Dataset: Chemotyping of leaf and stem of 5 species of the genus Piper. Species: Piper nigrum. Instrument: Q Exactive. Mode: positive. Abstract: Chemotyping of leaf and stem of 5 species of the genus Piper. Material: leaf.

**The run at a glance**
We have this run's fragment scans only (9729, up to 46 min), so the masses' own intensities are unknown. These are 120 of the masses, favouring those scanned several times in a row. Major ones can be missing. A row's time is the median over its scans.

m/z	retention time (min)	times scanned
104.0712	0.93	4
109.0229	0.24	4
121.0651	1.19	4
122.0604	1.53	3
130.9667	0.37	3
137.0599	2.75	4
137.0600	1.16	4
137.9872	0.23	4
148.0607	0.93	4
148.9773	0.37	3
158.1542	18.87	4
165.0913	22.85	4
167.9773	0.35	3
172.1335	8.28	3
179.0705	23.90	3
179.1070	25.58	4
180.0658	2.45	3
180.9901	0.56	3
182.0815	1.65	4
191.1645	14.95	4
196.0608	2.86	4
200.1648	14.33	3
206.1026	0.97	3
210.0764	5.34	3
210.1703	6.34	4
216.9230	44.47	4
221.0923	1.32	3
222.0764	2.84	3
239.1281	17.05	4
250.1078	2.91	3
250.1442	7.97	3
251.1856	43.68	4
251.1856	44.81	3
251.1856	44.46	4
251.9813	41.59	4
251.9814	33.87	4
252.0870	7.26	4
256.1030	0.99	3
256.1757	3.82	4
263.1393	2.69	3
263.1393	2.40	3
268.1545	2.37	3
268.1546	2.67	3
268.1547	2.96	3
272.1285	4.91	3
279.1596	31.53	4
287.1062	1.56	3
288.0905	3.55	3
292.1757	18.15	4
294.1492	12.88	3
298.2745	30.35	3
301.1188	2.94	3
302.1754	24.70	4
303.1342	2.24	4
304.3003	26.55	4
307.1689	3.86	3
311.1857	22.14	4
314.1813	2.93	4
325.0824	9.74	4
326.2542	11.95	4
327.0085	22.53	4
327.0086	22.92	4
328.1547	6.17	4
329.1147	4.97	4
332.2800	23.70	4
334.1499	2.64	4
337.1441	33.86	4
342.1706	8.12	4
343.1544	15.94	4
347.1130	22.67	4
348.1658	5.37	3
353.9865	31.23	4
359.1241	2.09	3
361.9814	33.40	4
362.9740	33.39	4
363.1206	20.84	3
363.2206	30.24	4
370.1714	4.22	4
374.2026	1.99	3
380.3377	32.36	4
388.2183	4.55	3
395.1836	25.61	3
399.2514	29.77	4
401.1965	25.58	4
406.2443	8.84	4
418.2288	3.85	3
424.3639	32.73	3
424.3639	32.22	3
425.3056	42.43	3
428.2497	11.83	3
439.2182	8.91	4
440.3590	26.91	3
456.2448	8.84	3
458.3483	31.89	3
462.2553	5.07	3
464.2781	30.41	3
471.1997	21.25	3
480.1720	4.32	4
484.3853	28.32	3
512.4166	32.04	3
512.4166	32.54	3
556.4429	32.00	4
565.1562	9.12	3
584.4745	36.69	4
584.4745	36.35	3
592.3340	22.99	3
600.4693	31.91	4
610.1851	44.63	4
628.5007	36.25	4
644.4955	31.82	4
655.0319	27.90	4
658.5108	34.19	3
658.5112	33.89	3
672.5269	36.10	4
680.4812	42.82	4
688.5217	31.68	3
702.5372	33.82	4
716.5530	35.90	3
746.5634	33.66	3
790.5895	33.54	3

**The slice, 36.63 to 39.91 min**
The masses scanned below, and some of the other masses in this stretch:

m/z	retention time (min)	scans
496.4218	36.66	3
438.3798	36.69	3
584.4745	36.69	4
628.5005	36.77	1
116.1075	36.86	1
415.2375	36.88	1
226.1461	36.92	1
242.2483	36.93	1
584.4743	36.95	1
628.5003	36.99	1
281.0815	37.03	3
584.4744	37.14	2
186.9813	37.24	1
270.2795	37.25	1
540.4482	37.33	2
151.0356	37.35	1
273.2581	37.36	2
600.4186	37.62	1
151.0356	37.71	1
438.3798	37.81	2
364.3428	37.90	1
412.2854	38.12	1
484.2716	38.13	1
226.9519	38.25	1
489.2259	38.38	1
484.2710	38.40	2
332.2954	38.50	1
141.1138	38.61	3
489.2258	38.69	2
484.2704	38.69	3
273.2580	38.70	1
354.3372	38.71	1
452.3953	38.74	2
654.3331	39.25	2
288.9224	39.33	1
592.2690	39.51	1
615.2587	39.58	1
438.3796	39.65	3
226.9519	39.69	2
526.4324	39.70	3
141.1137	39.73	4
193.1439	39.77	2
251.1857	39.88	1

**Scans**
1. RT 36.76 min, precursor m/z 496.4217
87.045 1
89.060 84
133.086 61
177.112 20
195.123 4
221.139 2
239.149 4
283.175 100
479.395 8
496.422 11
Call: Likely formula C26H54O7 ([M+NH4]+, ion C26H58NO7+). Confidence 0.92.
Peaks: 195.123 C8H19O5+; 283.175 C12H27O7+; 479.395 C26H55O7+ (NH3 lost); 496.422 C26H58NO7+ (precursor)

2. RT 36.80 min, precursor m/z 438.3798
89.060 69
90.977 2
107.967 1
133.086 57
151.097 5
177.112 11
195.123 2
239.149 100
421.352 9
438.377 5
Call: Likely formula C23H48O6 ([M+NH4]+, ion C23H52NO6+). Confidence 0.88. Likely class: Organooxygen compounds.
Ranked candidates for C23H48O6 [M+NH4]+: 2-[2-[2-[2-(2-tridecoxyethoxy)ethoxy]ethoxy]ethoxy]ethanol, CCCCCCCCCCCCCOCCOCCOCCOCCOCCO 0.20; CCCCCCCCCCCC(C)OCCOCCOCCOCCOCCO (in silico) 0.11; not listed 0.69
Peaks: 151.097 C6H15O4+; 239.149 C10H23O6+; 421.352 C23H49O6+ (NH3 lost); 438.377 C23H52NO6+ (precursor)

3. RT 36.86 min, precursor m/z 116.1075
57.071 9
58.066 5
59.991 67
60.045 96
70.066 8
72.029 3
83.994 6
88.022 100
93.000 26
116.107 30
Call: The ion is C6H14NO+. Much of the strong signal is not assigned to this ion.

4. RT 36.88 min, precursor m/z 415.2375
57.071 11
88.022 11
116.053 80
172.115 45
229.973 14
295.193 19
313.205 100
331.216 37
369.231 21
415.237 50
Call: Losses from the precursor: CH2O2 to 369.231.

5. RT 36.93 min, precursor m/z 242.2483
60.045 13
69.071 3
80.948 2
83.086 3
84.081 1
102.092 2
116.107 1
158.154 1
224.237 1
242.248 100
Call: Likely formula C15H31NO ([M+H]+, ion C15H32NO+). Confidence 0.96.
Ranked candidates for C15H31NO [M+H]+: 2-aminopentadec-4-en-1-ol, CCCCCCCCCCC=CCC(N)CO 0.28; N-tridecylacetamide, CCCCCCCCCCCCCNC(C)=O 0.07; not listed 0.65
Peaks: 60.045 C2H6NO+; 69.071 C5H9+; 83.086 C6H11+; 84.081 C5H10N+; 102.092 C5H12NO+; 116.107 C6H14NO+; 158.154 C9H20NO+ (C6H12 lost); 224.237 C15H30N+ (H2O lost); 242.248 C15H32NO+ (precursor)

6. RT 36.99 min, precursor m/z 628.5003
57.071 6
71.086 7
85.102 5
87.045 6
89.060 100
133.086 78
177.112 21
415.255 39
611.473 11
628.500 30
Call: Likely formula C32H66O10 ([M+NH4]+, ion C32H70NO10+). Confidence 0.95. Likely class: Organooxygen compounds.
Peaks: 57.071 C4H9+; 71.086 C5H11+; 85.102 C6H13+; 87.045 C4H7O2+; 89.060 C4H9O2+; 133.086 C6H13O3+; 177.112 C8H17O4+; 415.255 C18H39O10+; 611.473 C32H67O10+ (NH3 lost); 628.500 C32H70NO10+ (precursor)

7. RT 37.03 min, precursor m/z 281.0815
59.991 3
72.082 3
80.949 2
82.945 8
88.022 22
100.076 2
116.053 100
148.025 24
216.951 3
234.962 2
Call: [M+H]+ of C10H20N2OS3; a weak lead is S-(diethylcarbamothioylsulfanyl) N,N-diethylcarbamothioate, CCN(CC)C(=O)SSC(=S)N(CC)CC or something close to it. Confidence 0.52.
Ranked candidates for C10H20N2OS3 [M+H]+: S-(diethylcarbamothioylsulfanyl) N,N-diethylcarbamothioate, CCN(CC)C(=O)SSC(=S)N(CC)CC 0.47; not listed 0.53
Peaks: 88.022 C3H6NS+; 116.053 C5H10NS+; 148.025 C5H10NS2+

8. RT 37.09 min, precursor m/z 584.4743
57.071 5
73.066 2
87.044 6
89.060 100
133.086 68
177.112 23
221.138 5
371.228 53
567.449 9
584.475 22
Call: [M+NH4]+ of C30H62O9; a weak lead is CCCCCCCCCCCCCCOCCOCCOCCOCCOCCOCCOCCOCCO or something close to it. Confidence 0.59. Likely class: Organooxygen compounds.
Peaks: 57.071 C4H9+; 87.044 C4H7O2+; 89.060 C4H9O2+; 133.086 C6H13O3+; 177.112 C8H17O4+; 221.138 C10H21O5+; 371.228 C16H35O9+; 567.449 C30H63O9+ (NH3 lost); 584.475 C30H66NO9+ (precursor)

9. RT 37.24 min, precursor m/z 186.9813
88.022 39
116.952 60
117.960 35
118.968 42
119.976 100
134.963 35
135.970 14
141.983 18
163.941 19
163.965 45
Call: Reads as inorganic or metal-containing ion. Confidence 0.80.

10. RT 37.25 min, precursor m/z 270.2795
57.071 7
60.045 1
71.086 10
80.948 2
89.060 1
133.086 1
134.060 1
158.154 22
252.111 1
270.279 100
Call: Likely formula C17H35NO ([M+H]+, ion C17H36NO+). Confidence 0.96.
Ranked candidates for C17H35NO [M+H]+: N,N-bis(2-ethylhexyl)formamide, CCCCC(CC)CN(C=O)CC(CC)CCCC 0.28; N,N-dioctylformamide, CCCCCCCCN(C=O)CCCCCCCC 0.06; N-octylnonanamide, CCCCCCCCNC(=O)CCCCCCCC 0.04; not listed 0.62
Peaks: 57.071 C4H9+; 71.086 C5H11+; 158.154 C9H20NO+; 270.279 C17H36NO+ (precursor)

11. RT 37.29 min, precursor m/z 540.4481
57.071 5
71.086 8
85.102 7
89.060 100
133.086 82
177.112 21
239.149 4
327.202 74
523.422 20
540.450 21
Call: Likely formula C28H58O8 ([M+NH4]+, ion C28H62NO8+). Confidence 0.96. Likely class: Organooxygen compounds.
Ranked candidates for C28H58O8 [M+NH4]+: CCCCCCCCCCCCCCOCCOCCOCCOCCOCCOCCOCCO 0.59; not listed 0.41
Peaks: 57.071 C4H9+; 71.086 C5H11+; 85.102 C6H13+; 327.202 C14H31O8+; 523.422 C28H59O8+ (NH3 lost); 540.450 C28H62NO8+ (precursor)

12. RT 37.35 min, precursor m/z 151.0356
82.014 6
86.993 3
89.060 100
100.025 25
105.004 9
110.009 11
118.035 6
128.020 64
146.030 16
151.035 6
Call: Reads as magnesium adduct ion (MgC5H7N2O2+). Confidence 0.60.

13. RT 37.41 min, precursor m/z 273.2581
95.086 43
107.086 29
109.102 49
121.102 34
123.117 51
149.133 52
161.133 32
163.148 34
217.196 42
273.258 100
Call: The ion is C20H33+. Confidence 1.00.
Peaks: 95.086 C7H11+; 107.086 C8H11+; 109.102 C8H13+; 121.102 C9H13+; 123.117 C9H15+; 149.133 C11H17+; 161.133 C12H17+; 163.148 C12H19+; 217.196 C16H25+ (C4H8 lost); 273.258 C20H33+ (precursor)

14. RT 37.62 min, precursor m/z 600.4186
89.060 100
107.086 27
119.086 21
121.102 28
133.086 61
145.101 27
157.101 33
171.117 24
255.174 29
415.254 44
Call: By mass alone: 171.117 C13H15+, 157.101 C12H13+, 145.101 C11H13+, 133.086 C6H13O3+, 121.102 C9H13+, 119.086 C9H11+, 107.086 C8H11+, 89.060 C4H9O2+. Commonly read as 133.086 (polyethylene glycol unit), 89.060 (polyethylene glycol unit), though other structures fit.

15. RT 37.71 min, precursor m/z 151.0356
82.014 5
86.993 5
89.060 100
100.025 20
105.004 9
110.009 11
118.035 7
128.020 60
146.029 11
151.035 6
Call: Reads as magnesium adduct ion (MgC5H7N2O2+). Confidence 0.60.

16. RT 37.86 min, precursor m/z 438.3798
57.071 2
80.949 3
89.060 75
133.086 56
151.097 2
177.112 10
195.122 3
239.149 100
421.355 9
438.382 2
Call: Likely formula C23H48O6 ([M+NH4]+, ion C23H52NO6+). Confidence 0.89.
Ranked candidates for C23H48O6 [M+NH4]+: 2-[2-[2-[2-(2-tridecoxyethoxy)ethoxy]ethoxy]ethoxy]ethanol, CCCCCCCCCCCCCOCCOCCOCCOCCOCCO 0.13; CCCCCCCCCCCC(C)OCCOCCOCCOCCOCCO (in silico) 0.08; CCCCCCCC(CCCCC)OCCOCCOCCOCCOCCO 0.03; not listed 0.76
Peaks: 239.149 C10H23O6+; 438.382 C23H52NO6+ (precursor)

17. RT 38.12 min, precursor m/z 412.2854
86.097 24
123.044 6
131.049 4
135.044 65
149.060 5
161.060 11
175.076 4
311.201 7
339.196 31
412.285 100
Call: Level 2: Brachystamide b | C26H37NO3 | [M+H]+ | CC(C)CNC(=O)C=CC=CCCCCCCCCC=Cc1ccc2c(c1)OCO2 Branching and double-bond position are not determined by this spectrum. (Organoheterocyclic compounds > Benzodioxoles).
Peaks: 86.097 C5H12N+; 123.044 C7H7O2+; 131.049 C9H7O+; 135.044 C8H7O2+; 149.060 C9H9O2+; 161.060 C10H9O2+; 175.076 C11H11O2+; 311.201 C21H27O2+; 339.196 C22H27O3+ (C4H11N lost); 412.285 C26H38NO3+ (precursor)

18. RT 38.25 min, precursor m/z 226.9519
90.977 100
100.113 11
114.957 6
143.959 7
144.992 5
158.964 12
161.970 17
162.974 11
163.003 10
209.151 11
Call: Reads as salt cluster ion. Confidence 0.80.

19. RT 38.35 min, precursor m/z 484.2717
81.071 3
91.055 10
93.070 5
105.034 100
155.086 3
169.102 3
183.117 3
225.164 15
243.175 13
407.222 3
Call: Likely formula C28H34O6 ([M+NH4]+, ion C28H38NO6+). Confidence 0.93.
Peaks: 91.055 C7H7+; 93.070 C7H9+; 105.034 C7H5O+; 225.164 C17H21+; 243.175 C17H23O+

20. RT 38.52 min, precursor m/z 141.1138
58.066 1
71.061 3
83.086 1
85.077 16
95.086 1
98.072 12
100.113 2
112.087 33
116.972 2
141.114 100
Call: [M+H]+ of C6H12N4, probably Methenamine, C1N2CN3CN1CN(C2)C3. Confidence 0.73. Likely class: Diazinanes.
Ranked candidates for C6H12N4 [M+H]+: Methenamine, C1N2CN3CN1CN(C2)C3 0.73; not listed 0.27
Peaks: 71.061 C3H7N2+ (C3H6N2 lost); 85.077 C4H9N2+ (C2H4N2 lost); 98.072 C4H8N3+ (C2H5N lost); 112.087 C5H10N3+ (CH3N lost); 141.114 C6H13N4+ (precursor)

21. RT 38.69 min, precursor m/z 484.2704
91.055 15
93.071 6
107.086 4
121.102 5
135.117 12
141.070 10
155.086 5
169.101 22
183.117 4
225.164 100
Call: Likely formula C28H34O6 ([M+NH4]+, ion C28H38NO6+). Confidence 0.99.
Peaks: 91.055 C7H7+; 93.071 C7H9+; 107.086 C8H11+; 121.102 C9H13+; 135.117 C10H15+; 141.070 C11H9+; 155.086 C12H11+; 169.101 C13H13+; 183.117 C14H15+; 225.164 C17H21+

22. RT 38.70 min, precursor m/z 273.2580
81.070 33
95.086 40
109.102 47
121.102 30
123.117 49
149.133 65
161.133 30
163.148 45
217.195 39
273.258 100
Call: The ion is C20H33+. Confidence 1.00.
Peaks: 81.070 C6H9+; 95.086 C7H11+; 109.102 C8H13+; 121.102 C9H13+; 123.117 C9H15+; 149.133 C11H17+; 161.133 C12H17+; 163.148 C12H19+; 217.195 C16H25+ (C4H8 lost); 273.258 C20H33+ (precursor)

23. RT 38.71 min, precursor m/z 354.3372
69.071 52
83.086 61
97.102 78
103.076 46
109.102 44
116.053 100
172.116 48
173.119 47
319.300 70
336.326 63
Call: Best ion formula, uncertain: C22H44NO2+. Confidence 0.83.
Peaks: 69.071 C5H9+; 83.086 C6H11+; 97.102 C7H13+; 103.076 C5H11O2+; 109.102 C8H13+; 319.300 C22H39O+ (H2O + NH3 lost)

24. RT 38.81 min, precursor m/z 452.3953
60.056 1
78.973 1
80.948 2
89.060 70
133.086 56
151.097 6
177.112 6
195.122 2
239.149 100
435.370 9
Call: [M+NH4]+ of C24H50O6; a weak lead is CCCCCCCCCCCCCCOCCOCCOCCOCCOCCO or something close to it. Confidence 0.60.
Peaks: 151.097 C6H15O4+; 239.149 C10H23O6+; 435.370 C24H51O6+ (NH3 lost)

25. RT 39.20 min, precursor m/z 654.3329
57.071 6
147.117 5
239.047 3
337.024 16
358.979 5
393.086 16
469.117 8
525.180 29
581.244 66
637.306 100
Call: Tentatively CC(C)(C)c1ccc(OP2(=O)OCC3(CO2)COP(=O)(Oc2ccc(C(C)(C)C)cc2C(C)(C)C)OC3)c(C(C)(C)C)c1 (C33H50O8P2, [M+NH4]+). Confidence 0.62.
Ranked candidates for C33H50O8P2 [M+NH4]+: CC(C)(C)c1ccc(OP2(=O)OCC3(CO2)COP(=O)(Oc2ccc(C(C)(C)C)cc2C(C)(C)C)OC3)c(C(C)(C)C)c1 0.62; not listed 0.38
Peaks: 57.071 C4H9+; 147.117 C11H15+; 337.024 C11H15O8P2+; 393.086 C15H23O8P2+; 525.180 C25H35O8P2+; 581.244 C29H43O8P2+ (C4H11N lost); 637.306 C33H51O8P2+ (NH3 lost)

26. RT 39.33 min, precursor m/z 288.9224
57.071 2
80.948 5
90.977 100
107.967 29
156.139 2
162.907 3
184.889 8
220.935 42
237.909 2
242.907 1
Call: Reads as inorganic or metal-containing ion. Confidence 0.80.

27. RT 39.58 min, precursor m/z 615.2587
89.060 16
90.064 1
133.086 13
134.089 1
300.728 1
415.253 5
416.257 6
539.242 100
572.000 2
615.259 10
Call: By mass alone: 133.086 C6H13O3+, 89.060 C4H9O2+. Commonly read as 89.060 (polyethylene glycol unit), though other structures fit.

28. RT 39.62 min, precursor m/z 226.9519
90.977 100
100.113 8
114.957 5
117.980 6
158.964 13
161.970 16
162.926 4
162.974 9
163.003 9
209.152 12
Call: Reads as salt cluster ion. Confidence 0.80.

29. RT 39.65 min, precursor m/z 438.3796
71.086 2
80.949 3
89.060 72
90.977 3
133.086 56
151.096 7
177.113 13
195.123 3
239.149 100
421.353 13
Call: Likely formula C23H48O6 ([M+NH4]+, ion C23H52NO6+). Confidence 0.88. Likely class: Organooxygen compounds.
Ranked candidates for C23H48O6 [M+NH4]+: 2-[2-[2-[2-(2-tridecoxyethoxy)ethoxy]ethoxy]ethoxy]ethanol, CCCCCCCCCCCCCOCCOCCOCCOCCOCCO 0.20; CCCCCCCCCCCC(C)OCCOCCOCCOCCOCCO (in silico) 0.11; not listed 0.69
Peaks: 151.096 C6H15O4+; 239.149 C10H23O6+; 421.353 C23H49O6+ (NH3 lost)

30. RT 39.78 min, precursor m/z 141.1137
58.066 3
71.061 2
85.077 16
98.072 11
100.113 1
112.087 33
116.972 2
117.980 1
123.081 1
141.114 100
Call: Putatively Methenamine (C6H12N4, [M+H]+): C1N2CN3CN1CN(C2)C3 Regioisomers cannot be ruled out by MS2. Compound class: Organoheterocyclic compounds / Triazinanes.
Peaks: 58.066 C3H8N+ (C3H5N3 lost); 71.061 C3H7N2+ (C3H6N2 lost); 85.077 C4H9N2+ (C2H4N2 lost); 98.072 C4H8N3+ (C2H5N lost); 112.087 C5H10N3+ (CH3N lost); 141.114 C6H13N4+ (precursor)

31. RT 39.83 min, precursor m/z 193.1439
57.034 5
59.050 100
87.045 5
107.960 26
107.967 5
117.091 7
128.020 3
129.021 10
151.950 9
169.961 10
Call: Likely formula C9H20O4 ([M+H]+, ion C9H21O4+). Confidence 0.95.
Ranked candidates for C9H20O4 [M+H]+: 2-[2-(2-hydroxypropoxy)propoxy]propan-1-ol, CC(O)COC(C)COC(C)CO 0.19; 3-[3-(3-hydroxypropoxy)propoxy]propan-1-ol, OCCCOCCCOCCCO 0.05; 1-[2-(2-hydroxypropoxy)propoxy]propan-2-ol, CC(O)COCC(C)OCC(C)O 0.03; not listed 0.73
Peaks: 57.034 C3H5O+; 59.050 C3H7O+; 87.045 C4H7O2+; 117.091 C6H13O2+ (C3H8O2 lost)

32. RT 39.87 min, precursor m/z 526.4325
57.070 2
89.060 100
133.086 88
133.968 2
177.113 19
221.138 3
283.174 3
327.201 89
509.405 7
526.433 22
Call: Likely formula C27H56O8 ([M+NH4]+, ion C27H60NO8+). Confidence 0.98. Likely class: Organooxygen compounds.
Ranked candidates for C27H56O8 [M+NH4]+: CCCCCCCCCCCCCOCCOCCOCCOCCOCCOCCOCCO 0.19; CCCCCCCCCCCC(C)OCCOCCOCCOCCOCCOCCOCCO (in silico) 0.10; not listed 0.71
Peaks: 327.201 C14H31O8+; 509.405 C27H57O8+ (NH3 lost); 526.433 C27H60NO8+ (precursor)

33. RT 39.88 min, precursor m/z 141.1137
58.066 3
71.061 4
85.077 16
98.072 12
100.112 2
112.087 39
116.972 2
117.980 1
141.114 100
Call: Putatively Methenamine (C6H12N4, [M+H]+): C1N2CN3CN1CN(C2)C3.
Peaks: 58.066 C3H8N+ (C3H5N3 lost); 71.061 C3H7N2+ (C3H6N2 lost); 85.077 C4H9N2+ (C2H4N2 lost); 98.072 C4H8N3+ (C2H5N lost); 112.087 C5H10N3+ (CH3N lost); 141.114 C6H13N4+ (precursor)

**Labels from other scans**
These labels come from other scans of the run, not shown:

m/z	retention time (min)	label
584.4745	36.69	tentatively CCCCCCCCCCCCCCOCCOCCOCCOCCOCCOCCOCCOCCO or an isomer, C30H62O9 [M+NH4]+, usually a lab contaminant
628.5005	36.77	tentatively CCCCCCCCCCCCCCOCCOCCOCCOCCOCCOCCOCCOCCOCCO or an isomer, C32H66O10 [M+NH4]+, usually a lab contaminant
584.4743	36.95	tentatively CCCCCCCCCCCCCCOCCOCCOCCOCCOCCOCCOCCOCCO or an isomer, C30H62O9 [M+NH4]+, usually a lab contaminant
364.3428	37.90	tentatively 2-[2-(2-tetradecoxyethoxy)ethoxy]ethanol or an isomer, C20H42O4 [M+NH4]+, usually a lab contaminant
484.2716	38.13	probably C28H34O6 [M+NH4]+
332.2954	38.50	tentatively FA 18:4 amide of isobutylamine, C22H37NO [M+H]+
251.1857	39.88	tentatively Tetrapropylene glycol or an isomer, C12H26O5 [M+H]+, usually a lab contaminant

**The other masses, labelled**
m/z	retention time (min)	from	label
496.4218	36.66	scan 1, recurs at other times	probably C26H54O7 [M+NH4]+ (perhaps background, or a peak's tail)
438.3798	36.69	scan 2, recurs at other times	probably C23H48O6 [M+NH4]+ (perhaps background, or a peak's tail)
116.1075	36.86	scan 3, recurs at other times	probably C6H14NO+ (the spectrum may be mixed) (perhaps background, or a peak's tail)
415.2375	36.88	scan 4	unknown
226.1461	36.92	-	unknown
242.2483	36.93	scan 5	probably C15H31NO [M+H]+
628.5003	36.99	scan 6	probably C32H66O10 [M+NH4]+
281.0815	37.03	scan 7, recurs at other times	tentatively S-(diethylcarbamothioylsulfanyl) N,N-diethylcarbamothioate or an isomer, C10H20N2OS3 [M+H]+, usually a lab contaminant (perhaps background, or a peak's tail)
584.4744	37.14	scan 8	tentatively CCCCCCCCCCCCCCOCCOCCOCCOCCOCCOCCOCCOCCO or an isomer, C30H62O9 [M+NH4]+, usually a lab contaminant
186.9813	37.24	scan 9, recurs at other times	probably an inorganic or metal-containing ion (perhaps background, or a peak's tail)
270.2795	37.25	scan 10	probably C17H35NO [M+H]+
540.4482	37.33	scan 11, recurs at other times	probably C28H58O8 [M+NH4]+ (perhaps background, or a peak's tail)
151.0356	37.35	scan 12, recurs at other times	probably a magnesium adduct ion (perhaps background, or a peak's tail)
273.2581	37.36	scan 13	C20H33+
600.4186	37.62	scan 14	unknown
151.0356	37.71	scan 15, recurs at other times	probably a magnesium adduct ion (perhaps background, or a peak's tail)
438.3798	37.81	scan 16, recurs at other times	probably C23H48O6 [M+NH4]+ (perhaps background, or a peak's tail)
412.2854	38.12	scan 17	putatively Brachystamide b or an isomer, C26H37NO3 [M+H]+
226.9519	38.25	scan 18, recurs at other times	probably a salt cluster ion (perhaps background, or a peak's tail)
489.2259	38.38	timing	probably [M+Na]+ of the molecule that gives 484.2710 (C28H34O6)
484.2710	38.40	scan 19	probably C28H34O6 [M+NH4]+
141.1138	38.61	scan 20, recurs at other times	likely Methenamine, C6H12N4 [M+H]+, usually a lab contaminant (perhaps background, or a peak's tail)
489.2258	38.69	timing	probably [M+Na]+ of the molecule that gives 484.2704 (C28H34O6)
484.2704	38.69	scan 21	probably C28H34O6 [M+NH4]+
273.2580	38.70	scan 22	C20H33+
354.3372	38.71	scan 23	tentatively C22H44NO2+
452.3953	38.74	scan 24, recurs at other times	tentatively CCCCCCCCCCCCCCOCCOCCOCCOCCOCCO or an isomer, C24H50O6 [M+NH4]+, usually a lab contaminant (perhaps background, or a peak's tail)
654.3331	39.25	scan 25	tentatively CC(C)(C)c1ccc(OP2(=O)OCC3(CO2)COP(=O)(Oc2ccc(C(C)(C)C)cc2C(C)(C)C)OC3)c(C(C)(C)C)c1, C33H50O8P2 [M+NH4]+, usually a lab contaminant
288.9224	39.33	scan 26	probably an inorganic or metal-containing ion
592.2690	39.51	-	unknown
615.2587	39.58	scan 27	unknown
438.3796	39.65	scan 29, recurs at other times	probably C23H48O6 [M+NH4]+ (perhaps background, or a peak's tail)
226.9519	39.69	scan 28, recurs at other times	probably a salt cluster ion (perhaps background, or a peak's tail)
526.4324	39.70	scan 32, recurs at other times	probably C27H56O8 [M+NH4]+ (perhaps background, or a peak's tail)
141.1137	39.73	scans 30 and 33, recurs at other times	putatively Methenamine, C6H12N4 [M+H]+, usually a lab contaminant (perhaps background, or a peak's tail)
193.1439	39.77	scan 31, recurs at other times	probably C9H20O4 [M+H]+ (perhaps background, or a peak's tail)

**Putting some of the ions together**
- At 38.40 min, 2 masses probably come from one molecule, C28H34O6: 484.2710 [M+NH4]+ and 489.2259 [M+Na]+.
- At 38.69 min, 2 masses probably come from one molecule, C28H34O6: 484.2704 [M+NH4]+ and 489.2258 [M+Na]+.